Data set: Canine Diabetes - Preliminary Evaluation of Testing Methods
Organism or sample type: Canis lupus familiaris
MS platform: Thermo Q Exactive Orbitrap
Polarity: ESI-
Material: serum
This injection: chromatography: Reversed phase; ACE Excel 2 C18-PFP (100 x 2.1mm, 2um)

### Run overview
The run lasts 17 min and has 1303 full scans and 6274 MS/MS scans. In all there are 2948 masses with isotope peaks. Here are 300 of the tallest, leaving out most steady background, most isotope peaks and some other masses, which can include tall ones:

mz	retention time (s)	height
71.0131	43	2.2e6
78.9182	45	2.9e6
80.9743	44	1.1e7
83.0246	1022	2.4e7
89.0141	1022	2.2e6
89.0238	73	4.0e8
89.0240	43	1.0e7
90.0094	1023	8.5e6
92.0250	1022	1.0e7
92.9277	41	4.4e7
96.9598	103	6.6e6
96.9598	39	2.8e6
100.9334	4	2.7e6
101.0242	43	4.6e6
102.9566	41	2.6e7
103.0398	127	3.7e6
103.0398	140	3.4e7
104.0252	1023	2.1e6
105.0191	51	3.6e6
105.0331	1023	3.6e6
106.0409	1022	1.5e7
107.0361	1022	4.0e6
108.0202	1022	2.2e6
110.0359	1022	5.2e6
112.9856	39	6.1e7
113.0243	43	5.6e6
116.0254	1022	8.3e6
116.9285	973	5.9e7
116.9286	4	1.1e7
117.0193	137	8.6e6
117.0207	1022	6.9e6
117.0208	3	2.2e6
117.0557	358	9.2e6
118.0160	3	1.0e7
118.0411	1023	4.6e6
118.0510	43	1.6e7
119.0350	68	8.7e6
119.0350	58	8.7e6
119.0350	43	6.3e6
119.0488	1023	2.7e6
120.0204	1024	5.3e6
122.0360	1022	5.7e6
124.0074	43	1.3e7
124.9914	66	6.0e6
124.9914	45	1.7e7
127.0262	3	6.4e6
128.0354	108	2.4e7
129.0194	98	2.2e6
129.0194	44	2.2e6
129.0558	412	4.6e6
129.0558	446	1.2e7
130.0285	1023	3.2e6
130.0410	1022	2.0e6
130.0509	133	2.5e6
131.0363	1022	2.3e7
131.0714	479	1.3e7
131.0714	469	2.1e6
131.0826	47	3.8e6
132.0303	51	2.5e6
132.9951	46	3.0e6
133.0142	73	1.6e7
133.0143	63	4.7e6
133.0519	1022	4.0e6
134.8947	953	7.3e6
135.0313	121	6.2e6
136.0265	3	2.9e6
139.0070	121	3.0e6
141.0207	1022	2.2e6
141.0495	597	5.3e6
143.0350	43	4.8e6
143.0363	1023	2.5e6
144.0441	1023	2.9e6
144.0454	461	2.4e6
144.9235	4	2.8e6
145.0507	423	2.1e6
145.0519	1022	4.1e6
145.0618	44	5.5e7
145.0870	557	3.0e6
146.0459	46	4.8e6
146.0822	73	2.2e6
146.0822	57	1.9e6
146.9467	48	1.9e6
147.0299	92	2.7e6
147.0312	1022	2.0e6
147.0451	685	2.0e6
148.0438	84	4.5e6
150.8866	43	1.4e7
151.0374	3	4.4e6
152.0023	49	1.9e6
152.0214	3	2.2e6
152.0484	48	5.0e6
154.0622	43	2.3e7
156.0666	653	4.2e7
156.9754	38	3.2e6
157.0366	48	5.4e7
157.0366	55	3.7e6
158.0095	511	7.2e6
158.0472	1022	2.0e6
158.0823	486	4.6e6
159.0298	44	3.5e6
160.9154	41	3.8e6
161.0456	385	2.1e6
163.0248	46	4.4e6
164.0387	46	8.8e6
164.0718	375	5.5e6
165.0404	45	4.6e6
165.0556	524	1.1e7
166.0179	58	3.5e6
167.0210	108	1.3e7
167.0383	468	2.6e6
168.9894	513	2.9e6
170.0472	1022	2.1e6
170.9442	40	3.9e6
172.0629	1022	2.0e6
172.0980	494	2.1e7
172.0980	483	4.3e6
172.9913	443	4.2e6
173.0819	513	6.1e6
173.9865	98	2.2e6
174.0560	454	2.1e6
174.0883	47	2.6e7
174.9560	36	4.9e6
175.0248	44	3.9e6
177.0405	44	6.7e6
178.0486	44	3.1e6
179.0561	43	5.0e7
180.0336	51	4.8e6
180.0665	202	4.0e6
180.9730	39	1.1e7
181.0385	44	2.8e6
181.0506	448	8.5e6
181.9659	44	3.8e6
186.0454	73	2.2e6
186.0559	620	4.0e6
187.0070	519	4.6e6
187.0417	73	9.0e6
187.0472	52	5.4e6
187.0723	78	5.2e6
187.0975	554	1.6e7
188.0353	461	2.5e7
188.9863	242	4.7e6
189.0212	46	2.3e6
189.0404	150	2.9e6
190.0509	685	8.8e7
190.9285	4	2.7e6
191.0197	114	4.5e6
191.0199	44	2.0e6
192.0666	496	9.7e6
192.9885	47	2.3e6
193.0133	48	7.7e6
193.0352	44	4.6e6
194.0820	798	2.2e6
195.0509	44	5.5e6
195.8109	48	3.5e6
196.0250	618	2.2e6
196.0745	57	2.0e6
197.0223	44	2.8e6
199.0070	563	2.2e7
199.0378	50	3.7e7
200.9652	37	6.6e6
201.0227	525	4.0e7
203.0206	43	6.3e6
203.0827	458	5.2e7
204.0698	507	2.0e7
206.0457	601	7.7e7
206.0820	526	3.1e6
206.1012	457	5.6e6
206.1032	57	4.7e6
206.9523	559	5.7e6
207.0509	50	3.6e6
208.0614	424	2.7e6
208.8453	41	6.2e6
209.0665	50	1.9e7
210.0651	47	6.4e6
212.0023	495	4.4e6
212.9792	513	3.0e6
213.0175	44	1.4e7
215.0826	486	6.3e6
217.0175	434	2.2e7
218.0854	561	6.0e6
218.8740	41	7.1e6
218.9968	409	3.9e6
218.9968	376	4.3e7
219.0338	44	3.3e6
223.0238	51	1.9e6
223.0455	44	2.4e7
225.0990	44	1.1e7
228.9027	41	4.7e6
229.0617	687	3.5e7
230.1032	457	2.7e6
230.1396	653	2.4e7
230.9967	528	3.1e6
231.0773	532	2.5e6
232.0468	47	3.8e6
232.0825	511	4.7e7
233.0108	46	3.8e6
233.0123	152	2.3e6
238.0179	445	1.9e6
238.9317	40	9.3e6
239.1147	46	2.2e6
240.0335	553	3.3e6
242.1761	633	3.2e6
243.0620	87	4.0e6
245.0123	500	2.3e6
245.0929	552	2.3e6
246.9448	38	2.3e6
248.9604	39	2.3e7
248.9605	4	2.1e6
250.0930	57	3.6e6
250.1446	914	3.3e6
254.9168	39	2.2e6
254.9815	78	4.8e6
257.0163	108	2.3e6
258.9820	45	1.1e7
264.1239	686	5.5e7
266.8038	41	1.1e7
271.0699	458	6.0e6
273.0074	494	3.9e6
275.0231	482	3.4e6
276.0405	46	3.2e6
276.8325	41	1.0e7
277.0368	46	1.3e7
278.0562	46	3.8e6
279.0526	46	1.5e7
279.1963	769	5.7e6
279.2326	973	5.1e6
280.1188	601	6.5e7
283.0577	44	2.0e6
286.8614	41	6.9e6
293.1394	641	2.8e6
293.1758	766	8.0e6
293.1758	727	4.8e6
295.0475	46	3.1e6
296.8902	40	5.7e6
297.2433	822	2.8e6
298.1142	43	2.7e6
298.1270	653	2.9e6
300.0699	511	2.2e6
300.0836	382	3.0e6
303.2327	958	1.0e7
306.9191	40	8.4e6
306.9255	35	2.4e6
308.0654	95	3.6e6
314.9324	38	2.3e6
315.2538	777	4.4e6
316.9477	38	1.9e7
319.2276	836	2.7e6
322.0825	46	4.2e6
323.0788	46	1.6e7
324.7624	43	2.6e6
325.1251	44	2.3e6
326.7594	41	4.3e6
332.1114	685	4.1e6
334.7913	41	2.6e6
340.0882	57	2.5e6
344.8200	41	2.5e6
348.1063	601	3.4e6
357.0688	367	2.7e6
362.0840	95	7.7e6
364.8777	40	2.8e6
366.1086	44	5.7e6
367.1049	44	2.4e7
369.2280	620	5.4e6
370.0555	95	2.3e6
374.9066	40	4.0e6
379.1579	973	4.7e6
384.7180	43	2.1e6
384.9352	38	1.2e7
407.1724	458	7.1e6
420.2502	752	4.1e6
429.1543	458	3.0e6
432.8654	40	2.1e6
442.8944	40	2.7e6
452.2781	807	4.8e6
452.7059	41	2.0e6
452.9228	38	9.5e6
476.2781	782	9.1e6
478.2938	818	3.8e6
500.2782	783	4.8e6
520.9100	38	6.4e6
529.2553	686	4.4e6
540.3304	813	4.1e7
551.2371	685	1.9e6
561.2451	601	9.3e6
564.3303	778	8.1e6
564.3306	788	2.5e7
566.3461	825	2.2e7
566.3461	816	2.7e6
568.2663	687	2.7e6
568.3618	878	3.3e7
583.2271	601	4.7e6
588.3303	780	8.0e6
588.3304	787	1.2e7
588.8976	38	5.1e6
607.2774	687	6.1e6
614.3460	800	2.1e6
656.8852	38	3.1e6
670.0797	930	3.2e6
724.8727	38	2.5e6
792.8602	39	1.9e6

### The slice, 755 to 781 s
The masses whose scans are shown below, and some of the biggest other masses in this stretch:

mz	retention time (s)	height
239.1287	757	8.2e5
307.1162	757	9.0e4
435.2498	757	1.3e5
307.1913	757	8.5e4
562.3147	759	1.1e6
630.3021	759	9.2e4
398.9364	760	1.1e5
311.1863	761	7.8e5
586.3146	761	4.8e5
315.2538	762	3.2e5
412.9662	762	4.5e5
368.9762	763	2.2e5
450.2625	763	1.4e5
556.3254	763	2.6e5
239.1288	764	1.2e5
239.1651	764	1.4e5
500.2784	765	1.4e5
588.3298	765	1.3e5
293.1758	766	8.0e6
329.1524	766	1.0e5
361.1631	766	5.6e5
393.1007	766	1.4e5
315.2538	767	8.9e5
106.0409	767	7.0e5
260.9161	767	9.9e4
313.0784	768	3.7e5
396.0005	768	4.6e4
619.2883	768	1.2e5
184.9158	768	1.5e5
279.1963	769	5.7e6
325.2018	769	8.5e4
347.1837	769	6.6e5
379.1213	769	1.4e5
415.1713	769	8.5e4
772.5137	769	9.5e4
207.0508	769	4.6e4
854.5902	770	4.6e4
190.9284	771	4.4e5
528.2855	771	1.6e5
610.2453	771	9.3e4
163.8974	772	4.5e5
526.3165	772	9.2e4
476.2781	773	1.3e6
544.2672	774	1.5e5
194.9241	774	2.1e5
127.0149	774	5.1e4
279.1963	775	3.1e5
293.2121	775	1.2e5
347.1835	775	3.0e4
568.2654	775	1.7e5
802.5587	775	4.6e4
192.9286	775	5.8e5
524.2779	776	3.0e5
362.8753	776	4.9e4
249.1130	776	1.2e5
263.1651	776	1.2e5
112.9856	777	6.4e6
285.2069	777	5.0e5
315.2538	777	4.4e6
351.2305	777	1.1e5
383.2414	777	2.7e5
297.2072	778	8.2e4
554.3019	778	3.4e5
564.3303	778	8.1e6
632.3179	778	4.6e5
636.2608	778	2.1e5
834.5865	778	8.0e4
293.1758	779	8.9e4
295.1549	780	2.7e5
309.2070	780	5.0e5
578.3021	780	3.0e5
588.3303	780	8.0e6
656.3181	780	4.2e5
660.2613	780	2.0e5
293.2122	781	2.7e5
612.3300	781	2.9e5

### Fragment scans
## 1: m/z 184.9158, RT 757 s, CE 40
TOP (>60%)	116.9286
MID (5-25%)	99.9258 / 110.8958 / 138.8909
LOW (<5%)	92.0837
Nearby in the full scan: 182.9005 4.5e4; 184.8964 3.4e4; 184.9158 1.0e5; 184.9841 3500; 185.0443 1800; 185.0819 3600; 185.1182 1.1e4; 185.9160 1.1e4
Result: Reads as inorganic or metal-containing ion. Confidence 0.80.

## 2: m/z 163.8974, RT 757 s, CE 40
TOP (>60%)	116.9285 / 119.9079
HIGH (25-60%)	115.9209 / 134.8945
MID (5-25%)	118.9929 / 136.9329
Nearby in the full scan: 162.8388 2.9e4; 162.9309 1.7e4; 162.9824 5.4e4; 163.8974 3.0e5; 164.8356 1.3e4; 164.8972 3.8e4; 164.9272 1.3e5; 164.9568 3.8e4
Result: Reads as inorganic or metal-containing ion. Confidence 0.80.

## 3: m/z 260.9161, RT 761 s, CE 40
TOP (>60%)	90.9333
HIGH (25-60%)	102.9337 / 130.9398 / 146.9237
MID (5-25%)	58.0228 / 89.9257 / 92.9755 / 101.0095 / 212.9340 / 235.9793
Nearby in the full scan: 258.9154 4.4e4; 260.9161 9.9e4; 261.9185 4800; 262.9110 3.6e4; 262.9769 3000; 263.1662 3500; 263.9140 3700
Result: Reads as inorganic or metal-containing ion. Confidence 0.80.

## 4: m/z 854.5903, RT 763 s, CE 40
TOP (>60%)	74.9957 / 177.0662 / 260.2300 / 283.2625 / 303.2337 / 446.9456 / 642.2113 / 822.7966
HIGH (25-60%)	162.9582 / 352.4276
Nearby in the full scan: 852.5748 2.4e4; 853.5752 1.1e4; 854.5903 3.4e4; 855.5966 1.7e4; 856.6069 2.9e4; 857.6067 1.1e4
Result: A weak lead: PC 38:4, C46H84NO8P, [M+HCOO]-. Some main peaks are unassigned, so the spectrum may be mixed.

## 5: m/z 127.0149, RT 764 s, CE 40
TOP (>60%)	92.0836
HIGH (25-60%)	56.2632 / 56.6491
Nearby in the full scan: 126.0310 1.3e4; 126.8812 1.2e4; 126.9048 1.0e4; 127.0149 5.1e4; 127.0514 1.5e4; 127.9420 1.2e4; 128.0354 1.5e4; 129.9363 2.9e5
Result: Ion formula probably C4H3N2O3-. A better scan would help confirm this.

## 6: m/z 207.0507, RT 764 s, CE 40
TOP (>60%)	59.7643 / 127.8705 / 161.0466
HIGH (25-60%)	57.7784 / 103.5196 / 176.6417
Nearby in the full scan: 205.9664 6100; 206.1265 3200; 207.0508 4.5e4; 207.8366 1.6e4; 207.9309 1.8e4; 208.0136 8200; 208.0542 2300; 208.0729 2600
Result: Composition C7H11O7-; not identified further. A better scan would help confirm this. Some main peaks are unassigned, so the spectrum may be mixed.

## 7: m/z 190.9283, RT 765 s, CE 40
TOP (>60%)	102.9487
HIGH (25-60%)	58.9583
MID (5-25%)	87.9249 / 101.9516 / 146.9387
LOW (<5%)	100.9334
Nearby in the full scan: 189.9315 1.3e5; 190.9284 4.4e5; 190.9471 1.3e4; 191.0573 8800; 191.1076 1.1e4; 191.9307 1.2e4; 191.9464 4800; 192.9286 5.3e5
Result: Reads as inorganic or metal-containing ion. Confidence 0.80.

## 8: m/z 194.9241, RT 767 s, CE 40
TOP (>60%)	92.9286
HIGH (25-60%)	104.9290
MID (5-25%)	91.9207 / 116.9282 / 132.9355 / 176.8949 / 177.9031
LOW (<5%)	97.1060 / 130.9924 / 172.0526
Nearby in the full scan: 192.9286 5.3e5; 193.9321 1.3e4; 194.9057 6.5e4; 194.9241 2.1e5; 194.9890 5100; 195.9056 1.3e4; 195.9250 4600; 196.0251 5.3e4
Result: Reads as inorganic or metal-containing ion. Confidence 0.80.

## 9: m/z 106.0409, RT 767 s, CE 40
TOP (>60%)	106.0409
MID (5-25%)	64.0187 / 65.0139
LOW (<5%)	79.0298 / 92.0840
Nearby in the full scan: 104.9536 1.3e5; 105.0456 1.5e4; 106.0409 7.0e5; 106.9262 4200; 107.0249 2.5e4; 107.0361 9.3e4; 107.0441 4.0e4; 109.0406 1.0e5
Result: Assigned product ions: 79.0298 C4H3N2-, 65.0139 C3HN2-, 64.0187 C4H2N-. C5H4N3-; most likely C5H5N3 as [M-H]-. No structure assigned. Confidence 0.98.
Structure candidates for C5H5N3 [M-H]-, most likely first:
  2-(1-aminoethylidene)propanedinitrile, CC(N)=C(C#N)C#N 6%
  CC(CC#N)=NC#N (in silico) 5%
  something else 89%

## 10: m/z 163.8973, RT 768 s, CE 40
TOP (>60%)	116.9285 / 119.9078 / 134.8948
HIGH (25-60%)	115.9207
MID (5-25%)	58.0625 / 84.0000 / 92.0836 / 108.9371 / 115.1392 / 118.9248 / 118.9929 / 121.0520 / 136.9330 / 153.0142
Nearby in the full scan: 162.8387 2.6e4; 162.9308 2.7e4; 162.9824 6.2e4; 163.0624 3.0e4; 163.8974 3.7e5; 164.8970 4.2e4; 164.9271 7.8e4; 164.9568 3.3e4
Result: Reads as inorganic or metal-containing ion. Confidence 0.80.

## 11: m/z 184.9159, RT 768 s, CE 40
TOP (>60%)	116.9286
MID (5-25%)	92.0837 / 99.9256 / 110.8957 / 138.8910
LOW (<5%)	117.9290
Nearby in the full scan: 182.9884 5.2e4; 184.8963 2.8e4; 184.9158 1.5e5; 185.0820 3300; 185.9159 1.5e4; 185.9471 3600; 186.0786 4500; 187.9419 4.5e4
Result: Reads as inorganic or metal-containing ion. Confidence 0.80.

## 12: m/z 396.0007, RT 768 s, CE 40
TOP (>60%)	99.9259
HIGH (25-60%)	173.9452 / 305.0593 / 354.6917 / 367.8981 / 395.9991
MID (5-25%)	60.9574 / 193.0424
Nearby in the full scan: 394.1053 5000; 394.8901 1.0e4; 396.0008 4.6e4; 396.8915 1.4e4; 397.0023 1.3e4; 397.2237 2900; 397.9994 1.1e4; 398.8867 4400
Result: Reads as inorganic or metal-containing ion. Confidence 0.65.

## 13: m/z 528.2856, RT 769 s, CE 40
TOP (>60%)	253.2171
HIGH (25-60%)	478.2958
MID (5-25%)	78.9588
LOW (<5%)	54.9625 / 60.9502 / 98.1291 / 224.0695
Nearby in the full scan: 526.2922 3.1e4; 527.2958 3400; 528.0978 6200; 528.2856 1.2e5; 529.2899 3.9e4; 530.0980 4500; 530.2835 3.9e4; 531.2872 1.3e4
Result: A weak lead: LPC 16:1, C24H48NO7P, [M+Cl]-. Confidence 0.64.

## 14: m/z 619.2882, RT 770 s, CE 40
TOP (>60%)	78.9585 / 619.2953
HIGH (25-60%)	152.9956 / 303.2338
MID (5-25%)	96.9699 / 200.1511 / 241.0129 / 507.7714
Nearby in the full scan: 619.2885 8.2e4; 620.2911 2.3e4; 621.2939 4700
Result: Assigned product ions: 303.2338 C20H31O2-, 241.0129 C6H10O8P-, 152.9956 C3H6O5P-, 78.9585 O3P-. lysophosphatidylinositol; LPI 20:4; C29H49O12P; [M-H]-.

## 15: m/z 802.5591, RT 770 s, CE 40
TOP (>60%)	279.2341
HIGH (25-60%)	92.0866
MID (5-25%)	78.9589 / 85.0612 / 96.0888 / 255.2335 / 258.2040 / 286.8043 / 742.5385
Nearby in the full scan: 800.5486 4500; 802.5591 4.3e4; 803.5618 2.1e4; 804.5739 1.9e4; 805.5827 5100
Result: Level 3: PC 16:0_18:2 | C42H80NO8P | [M+HCOO]-. Double-bond positions are not determined.

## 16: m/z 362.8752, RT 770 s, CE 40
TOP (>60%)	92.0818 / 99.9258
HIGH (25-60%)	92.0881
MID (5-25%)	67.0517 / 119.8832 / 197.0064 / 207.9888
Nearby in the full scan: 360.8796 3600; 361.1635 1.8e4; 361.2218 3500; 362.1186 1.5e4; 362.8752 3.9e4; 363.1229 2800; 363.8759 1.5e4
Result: Reads as inorganic or metal-containing ion. A better scan would help confirm this. Confidence 0.78.

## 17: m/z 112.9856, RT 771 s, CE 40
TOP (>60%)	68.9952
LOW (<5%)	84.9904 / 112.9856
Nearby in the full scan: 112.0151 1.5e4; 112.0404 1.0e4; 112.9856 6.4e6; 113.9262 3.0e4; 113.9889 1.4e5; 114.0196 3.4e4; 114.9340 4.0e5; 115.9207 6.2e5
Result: Likely Trifluoroacetic acid, O=C(O)C(F)(F)F (C2HF3O2, [M-H]-). Confidence 0.81.
Structure candidates for C2HF3O2 [M-H]-, most likely first:
  Trifluoroacetic acid, O=C(O)C(F)(F)F 81%
  something else 19%

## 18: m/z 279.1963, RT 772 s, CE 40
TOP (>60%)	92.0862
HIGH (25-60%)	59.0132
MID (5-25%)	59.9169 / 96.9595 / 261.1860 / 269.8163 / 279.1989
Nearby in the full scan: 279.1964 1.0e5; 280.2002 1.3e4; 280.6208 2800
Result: Assigned ions: 261.1860 C17H25O2-, 59.0132 C2H3O2-. Ion formula probably C17H27O3-. Some main peaks are unassigned, so the spectrum may be mixed.

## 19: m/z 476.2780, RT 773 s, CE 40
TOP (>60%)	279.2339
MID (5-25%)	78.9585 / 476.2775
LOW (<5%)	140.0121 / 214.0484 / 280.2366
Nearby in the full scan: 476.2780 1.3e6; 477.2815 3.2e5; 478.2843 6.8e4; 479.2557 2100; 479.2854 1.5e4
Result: Peaks explained: 279.2339 C18H31O2-, 78.9585 O3P-. lysophosphatidylethanolamine; LPE 18:2; C23H44NO7P; [M-H]-.

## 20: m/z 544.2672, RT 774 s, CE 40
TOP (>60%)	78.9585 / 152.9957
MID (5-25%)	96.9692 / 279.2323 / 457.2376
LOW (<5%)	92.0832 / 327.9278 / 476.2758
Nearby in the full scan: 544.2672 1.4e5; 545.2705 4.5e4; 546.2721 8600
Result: Appears at about the same time as scan 19, and the two masses fit one molecule, C23H44NO7P, as [M-H]- there and [M-H+HCOONa]- here. Going by this scan only: Lipid LPS 20:4 (C26H44NO9P, [M-H]-); chains and positions are not fixed. Confidence 0.94.

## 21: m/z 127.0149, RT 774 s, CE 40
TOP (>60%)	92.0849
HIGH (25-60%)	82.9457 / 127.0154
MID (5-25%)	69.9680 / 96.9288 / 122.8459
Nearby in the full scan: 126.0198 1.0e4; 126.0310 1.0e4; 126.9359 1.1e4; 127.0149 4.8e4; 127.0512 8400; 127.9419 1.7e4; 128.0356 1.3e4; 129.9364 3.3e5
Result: Reads as inorganic or metal-containing ion. Confidence 0.80.

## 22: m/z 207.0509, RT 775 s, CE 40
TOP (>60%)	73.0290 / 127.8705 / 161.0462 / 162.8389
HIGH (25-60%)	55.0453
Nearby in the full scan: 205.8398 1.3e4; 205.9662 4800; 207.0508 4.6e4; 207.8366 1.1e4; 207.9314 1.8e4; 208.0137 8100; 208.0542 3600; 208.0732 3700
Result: Peaks explained: 161.0462 C6H9O5-, 73.0290 C3H5O2-. Ion formula probably C7H11O7-. Some main peaks are unassigned, so the spectrum may be mixed.

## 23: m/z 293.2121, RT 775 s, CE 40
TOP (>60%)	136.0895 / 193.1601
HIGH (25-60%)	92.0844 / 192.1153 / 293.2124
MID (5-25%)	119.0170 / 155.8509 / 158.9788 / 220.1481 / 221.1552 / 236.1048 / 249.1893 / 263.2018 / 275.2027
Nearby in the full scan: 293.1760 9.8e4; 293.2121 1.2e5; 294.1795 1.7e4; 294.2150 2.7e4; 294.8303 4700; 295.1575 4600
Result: Peaks explained: 275.2027 C18H27O2-, 221.1552 C14H21O2-, 193.1601 C13H21O-. C18H29O3-; most likely C18H30O3 as [M-H]-. No structure assigned. Confidence 0.95.

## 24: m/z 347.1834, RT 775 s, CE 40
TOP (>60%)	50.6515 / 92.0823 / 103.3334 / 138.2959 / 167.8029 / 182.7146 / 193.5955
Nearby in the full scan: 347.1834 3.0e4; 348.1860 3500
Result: Ion formula probably C18H28NaO5-. Another ion of the same compound would help confirm this. Some main peaks are unassigned, so the spectrum may be mixed.

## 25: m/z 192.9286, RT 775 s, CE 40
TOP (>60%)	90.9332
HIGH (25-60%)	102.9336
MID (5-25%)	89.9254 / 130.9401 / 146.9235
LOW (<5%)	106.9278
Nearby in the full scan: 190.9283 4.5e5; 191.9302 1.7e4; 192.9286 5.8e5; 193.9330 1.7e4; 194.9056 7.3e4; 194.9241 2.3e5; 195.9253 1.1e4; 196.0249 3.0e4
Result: Reads as inorganic or metal-containing ion. Confidence 0.80.

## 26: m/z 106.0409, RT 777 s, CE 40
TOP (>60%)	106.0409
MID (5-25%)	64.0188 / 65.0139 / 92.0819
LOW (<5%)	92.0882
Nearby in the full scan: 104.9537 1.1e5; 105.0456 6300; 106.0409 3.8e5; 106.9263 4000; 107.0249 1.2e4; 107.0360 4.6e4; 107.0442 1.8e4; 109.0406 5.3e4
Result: Assigned product ions: 65.0139 C3HN2-, 64.0188 C4H2N-. C5H4N3-; most likely C5H5N3 as [M-H]-. No structure assigned. Confidence 0.96.
Structure candidates for C5H5N3 [M-H]-, most likely first:
  2-(1-aminoethylidene)propanedinitrile, CC(N)=C(C#N)C#N 6%
  CC(CC#N)=NC#N (in silico) 5%
  something else 89%

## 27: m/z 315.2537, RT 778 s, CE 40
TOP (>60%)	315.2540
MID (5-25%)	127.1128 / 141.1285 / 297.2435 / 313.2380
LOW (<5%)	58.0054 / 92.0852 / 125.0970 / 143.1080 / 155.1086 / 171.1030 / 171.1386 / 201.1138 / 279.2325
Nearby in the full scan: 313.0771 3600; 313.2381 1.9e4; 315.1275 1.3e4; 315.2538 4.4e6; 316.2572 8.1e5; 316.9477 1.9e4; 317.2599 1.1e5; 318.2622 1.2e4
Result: Fragments: 297.2435 C18H33O3-, 141.1285 C9H17O-. [M-H]- of 9,10-Dihydroxystearic acid (C18H36O4); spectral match. CCCCCCCCC(O)C(O)CCCCCCCC(=O)O Chain isomers are possible.

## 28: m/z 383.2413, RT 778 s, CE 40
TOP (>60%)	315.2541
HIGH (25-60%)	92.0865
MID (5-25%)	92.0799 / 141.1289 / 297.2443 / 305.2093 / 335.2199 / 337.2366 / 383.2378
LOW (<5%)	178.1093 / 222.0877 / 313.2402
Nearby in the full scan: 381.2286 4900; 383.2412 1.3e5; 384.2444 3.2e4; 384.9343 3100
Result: Appears at about the same time as scan 27, and the two masses fit one molecule, C18H36O4, as [M-H]- there and [M-H+HCOONa]- here. That would make the ion C19H36NaO6-.

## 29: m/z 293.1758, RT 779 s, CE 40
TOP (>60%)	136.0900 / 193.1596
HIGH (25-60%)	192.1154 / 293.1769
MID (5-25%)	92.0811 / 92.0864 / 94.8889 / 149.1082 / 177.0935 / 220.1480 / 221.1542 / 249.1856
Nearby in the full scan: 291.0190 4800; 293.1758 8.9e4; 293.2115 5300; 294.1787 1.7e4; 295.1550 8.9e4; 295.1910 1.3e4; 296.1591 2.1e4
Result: Assigned product ions: 249.1856 C16H25O2-, 221.1542 C14H21O2-, 193.1596 C13H21O-. C17H25O4-; most likely C17H26O4 as [M-H]-. No structure assigned. Confidence 0.96.

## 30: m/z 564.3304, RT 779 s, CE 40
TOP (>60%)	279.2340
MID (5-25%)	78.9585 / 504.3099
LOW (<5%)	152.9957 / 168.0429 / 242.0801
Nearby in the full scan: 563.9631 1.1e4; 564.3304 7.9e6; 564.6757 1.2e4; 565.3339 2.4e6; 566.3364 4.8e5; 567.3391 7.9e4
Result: Assigned ions: 504.3099 C25H47NO7P-, 279.2340 C18H31O2-, 78.9585 O3P-. Level 3: LPC 18:2 | C26H50NO7P | [M+HCOO]-.

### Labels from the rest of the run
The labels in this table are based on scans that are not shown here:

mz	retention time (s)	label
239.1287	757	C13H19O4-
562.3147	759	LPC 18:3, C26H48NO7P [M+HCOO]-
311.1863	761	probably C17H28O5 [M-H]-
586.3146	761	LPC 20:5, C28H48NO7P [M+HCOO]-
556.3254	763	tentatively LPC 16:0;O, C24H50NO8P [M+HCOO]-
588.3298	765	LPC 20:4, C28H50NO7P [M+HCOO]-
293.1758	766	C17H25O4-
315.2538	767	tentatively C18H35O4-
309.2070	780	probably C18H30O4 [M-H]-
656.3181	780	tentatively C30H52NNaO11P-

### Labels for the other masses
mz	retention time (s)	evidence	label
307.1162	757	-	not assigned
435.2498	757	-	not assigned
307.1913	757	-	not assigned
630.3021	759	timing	probably [M+HCOO+HCOONa]- of the molecule that gives 562.3147 (LPC 18:3)
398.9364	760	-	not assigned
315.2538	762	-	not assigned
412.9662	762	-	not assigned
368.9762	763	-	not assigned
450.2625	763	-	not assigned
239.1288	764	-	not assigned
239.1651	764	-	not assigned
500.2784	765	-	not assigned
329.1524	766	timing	probably [M+Cl]- of the molecule that gives 293.1758 (C17H26O4)
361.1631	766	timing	probably [M-H+HCOONa]- of the molecule that gives 293.1758 (C17H26O4)
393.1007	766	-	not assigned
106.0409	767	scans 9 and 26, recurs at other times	probably C5H5N3 [M-H]- (perhaps background, or a peak's tail)
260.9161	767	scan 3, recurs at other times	probably an inorganic or metal-containing ion (perhaps background, or a peak's tail)
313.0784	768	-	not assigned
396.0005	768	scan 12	probably an inorganic or metal-containing ion
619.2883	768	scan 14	LPI 20:4, C29H49O12P [M-H]-
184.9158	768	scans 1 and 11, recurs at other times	probably an inorganic or metal-containing ion (perhaps background, or a peak's tail)
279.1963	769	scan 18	tentatively C17H27O3- (the spectrum may be mixed), which with 325.2018 and 347.1837 fits [M-H]- of C17H28O3
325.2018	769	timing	probably [M+HCOO]- of the molecule that gives 279.1963 (tentatively C17H28O3)
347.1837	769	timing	probably [M-H+HCOONa]- of the molecule that gives 279.1963 (tentatively C17H28O3)
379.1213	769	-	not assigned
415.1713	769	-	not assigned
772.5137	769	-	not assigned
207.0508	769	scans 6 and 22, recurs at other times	probably C7H11O7- (the spectrum may be mixed) (perhaps background, or a peak's tail)
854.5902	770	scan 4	tentatively PC 38:4, C46H84NO8P [M+HCOO]- (the spectrum may be mixed)
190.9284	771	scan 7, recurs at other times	probably an inorganic or metal-containing ion (perhaps background, or a peak's tail)
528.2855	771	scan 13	tentatively LPC 16:1, C24H48NO7P [M+Cl]-
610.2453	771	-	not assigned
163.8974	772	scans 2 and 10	probably an inorganic or metal-containing ion
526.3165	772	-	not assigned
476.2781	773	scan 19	LPE 18:2, C23H44NO7P [M-H]-
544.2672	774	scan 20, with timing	LPS 20:4, C26H44NO9P [M-H]-, though it may just be [M-H+HCOONa]- of the molecule that gives 476.2781 (LPE 18:2)
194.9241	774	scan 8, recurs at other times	probably an inorganic or metal-containing ion (perhaps background, or a peak's tail)
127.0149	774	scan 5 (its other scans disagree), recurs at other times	tentatively C4H3N2O3- (perhaps background, or a peak's tail)
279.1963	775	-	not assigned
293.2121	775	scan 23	probably C18H30O3 [M-H]-
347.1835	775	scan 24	tentatively C18H28NaO5- (the spectrum may be mixed)
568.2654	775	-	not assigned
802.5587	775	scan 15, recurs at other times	PC 16:0_18:2, C42H80NO8P [M+HCOO]- (perhaps background, or a peak's tail)
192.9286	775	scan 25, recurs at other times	probably an inorganic or metal-containing ion (perhaps background, or a peak's tail)
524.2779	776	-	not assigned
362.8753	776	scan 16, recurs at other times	probably an inorganic or metal-containing ion (perhaps background, or a peak's tail)
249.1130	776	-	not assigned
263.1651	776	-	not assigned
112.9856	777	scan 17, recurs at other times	likely Trifluoroacetic acid, C2HF3O2 [M-H]-, usually a lab contaminant (perhaps background, or a peak's tail)
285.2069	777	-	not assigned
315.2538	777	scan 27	putatively 9,10-Dihydroxystearic acid or an isomer, C18H36O4 [M-H]-
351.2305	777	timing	probably [M+Cl]- of the molecule that gives 315.2538 (putatively 9,10-Dihydroxystearic acid or an isomer)
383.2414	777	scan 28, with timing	probably [M-H+HCOONa]- of the molecule that gives 315.2538 (putatively 9,10-Dihydroxystearic acid or an isomer)
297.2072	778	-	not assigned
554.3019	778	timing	probably [M+Cl]- of the molecule that gives 564.3303 (LPC 18:2)
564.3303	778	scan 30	LPC 18:2, C26H50NO7P [M+HCOO]-
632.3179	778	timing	probably [M+HCOO+HCOONa]- of the molecule that gives 564.3303 (LPC 18:2)
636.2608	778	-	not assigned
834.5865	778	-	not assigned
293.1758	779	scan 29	probably C17H26O4 [M-H]-
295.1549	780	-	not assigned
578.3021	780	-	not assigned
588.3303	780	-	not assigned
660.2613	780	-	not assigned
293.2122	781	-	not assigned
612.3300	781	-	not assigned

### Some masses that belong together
- At 759 s, 2 masses probably come from one molecule, LPC 18:3 (C26H48NO7P): 562.3147 [M+HCOO]- and 630.3021 [M+HCOO+HCOONa]-.
- At 766 s, 3 masses probably come from one molecule, C17H26O4: 293.1758 [M-H]-, 329.1524 [M+Cl]- and 361.1631 [M-H+HCOONa]-.
- At 769 s, 3 masses probably come from one molecule, C17H28O3: 279.1963 [M-H]-, 325.2018 [M+HCOO]- and 347.1837 [M-H+HCOONa]-.
- At 777 s, 3 masses probably come from one molecule, putatively 9,10-Dihydroxystearic acid or an isomer (C18H36O4): 315.2538 [M-H]-, 351.2305 [M+Cl]- and 383.2414 [M-H+HCOONa]-.
- At 778 s, 3 masses probably come from one molecule, LPC 18:2 (C26H50NO7P): 564.3303 [M+HCOO]-, 554.3019 [M+Cl]- and 632.3179 [M+HCOO+HCOONa]-.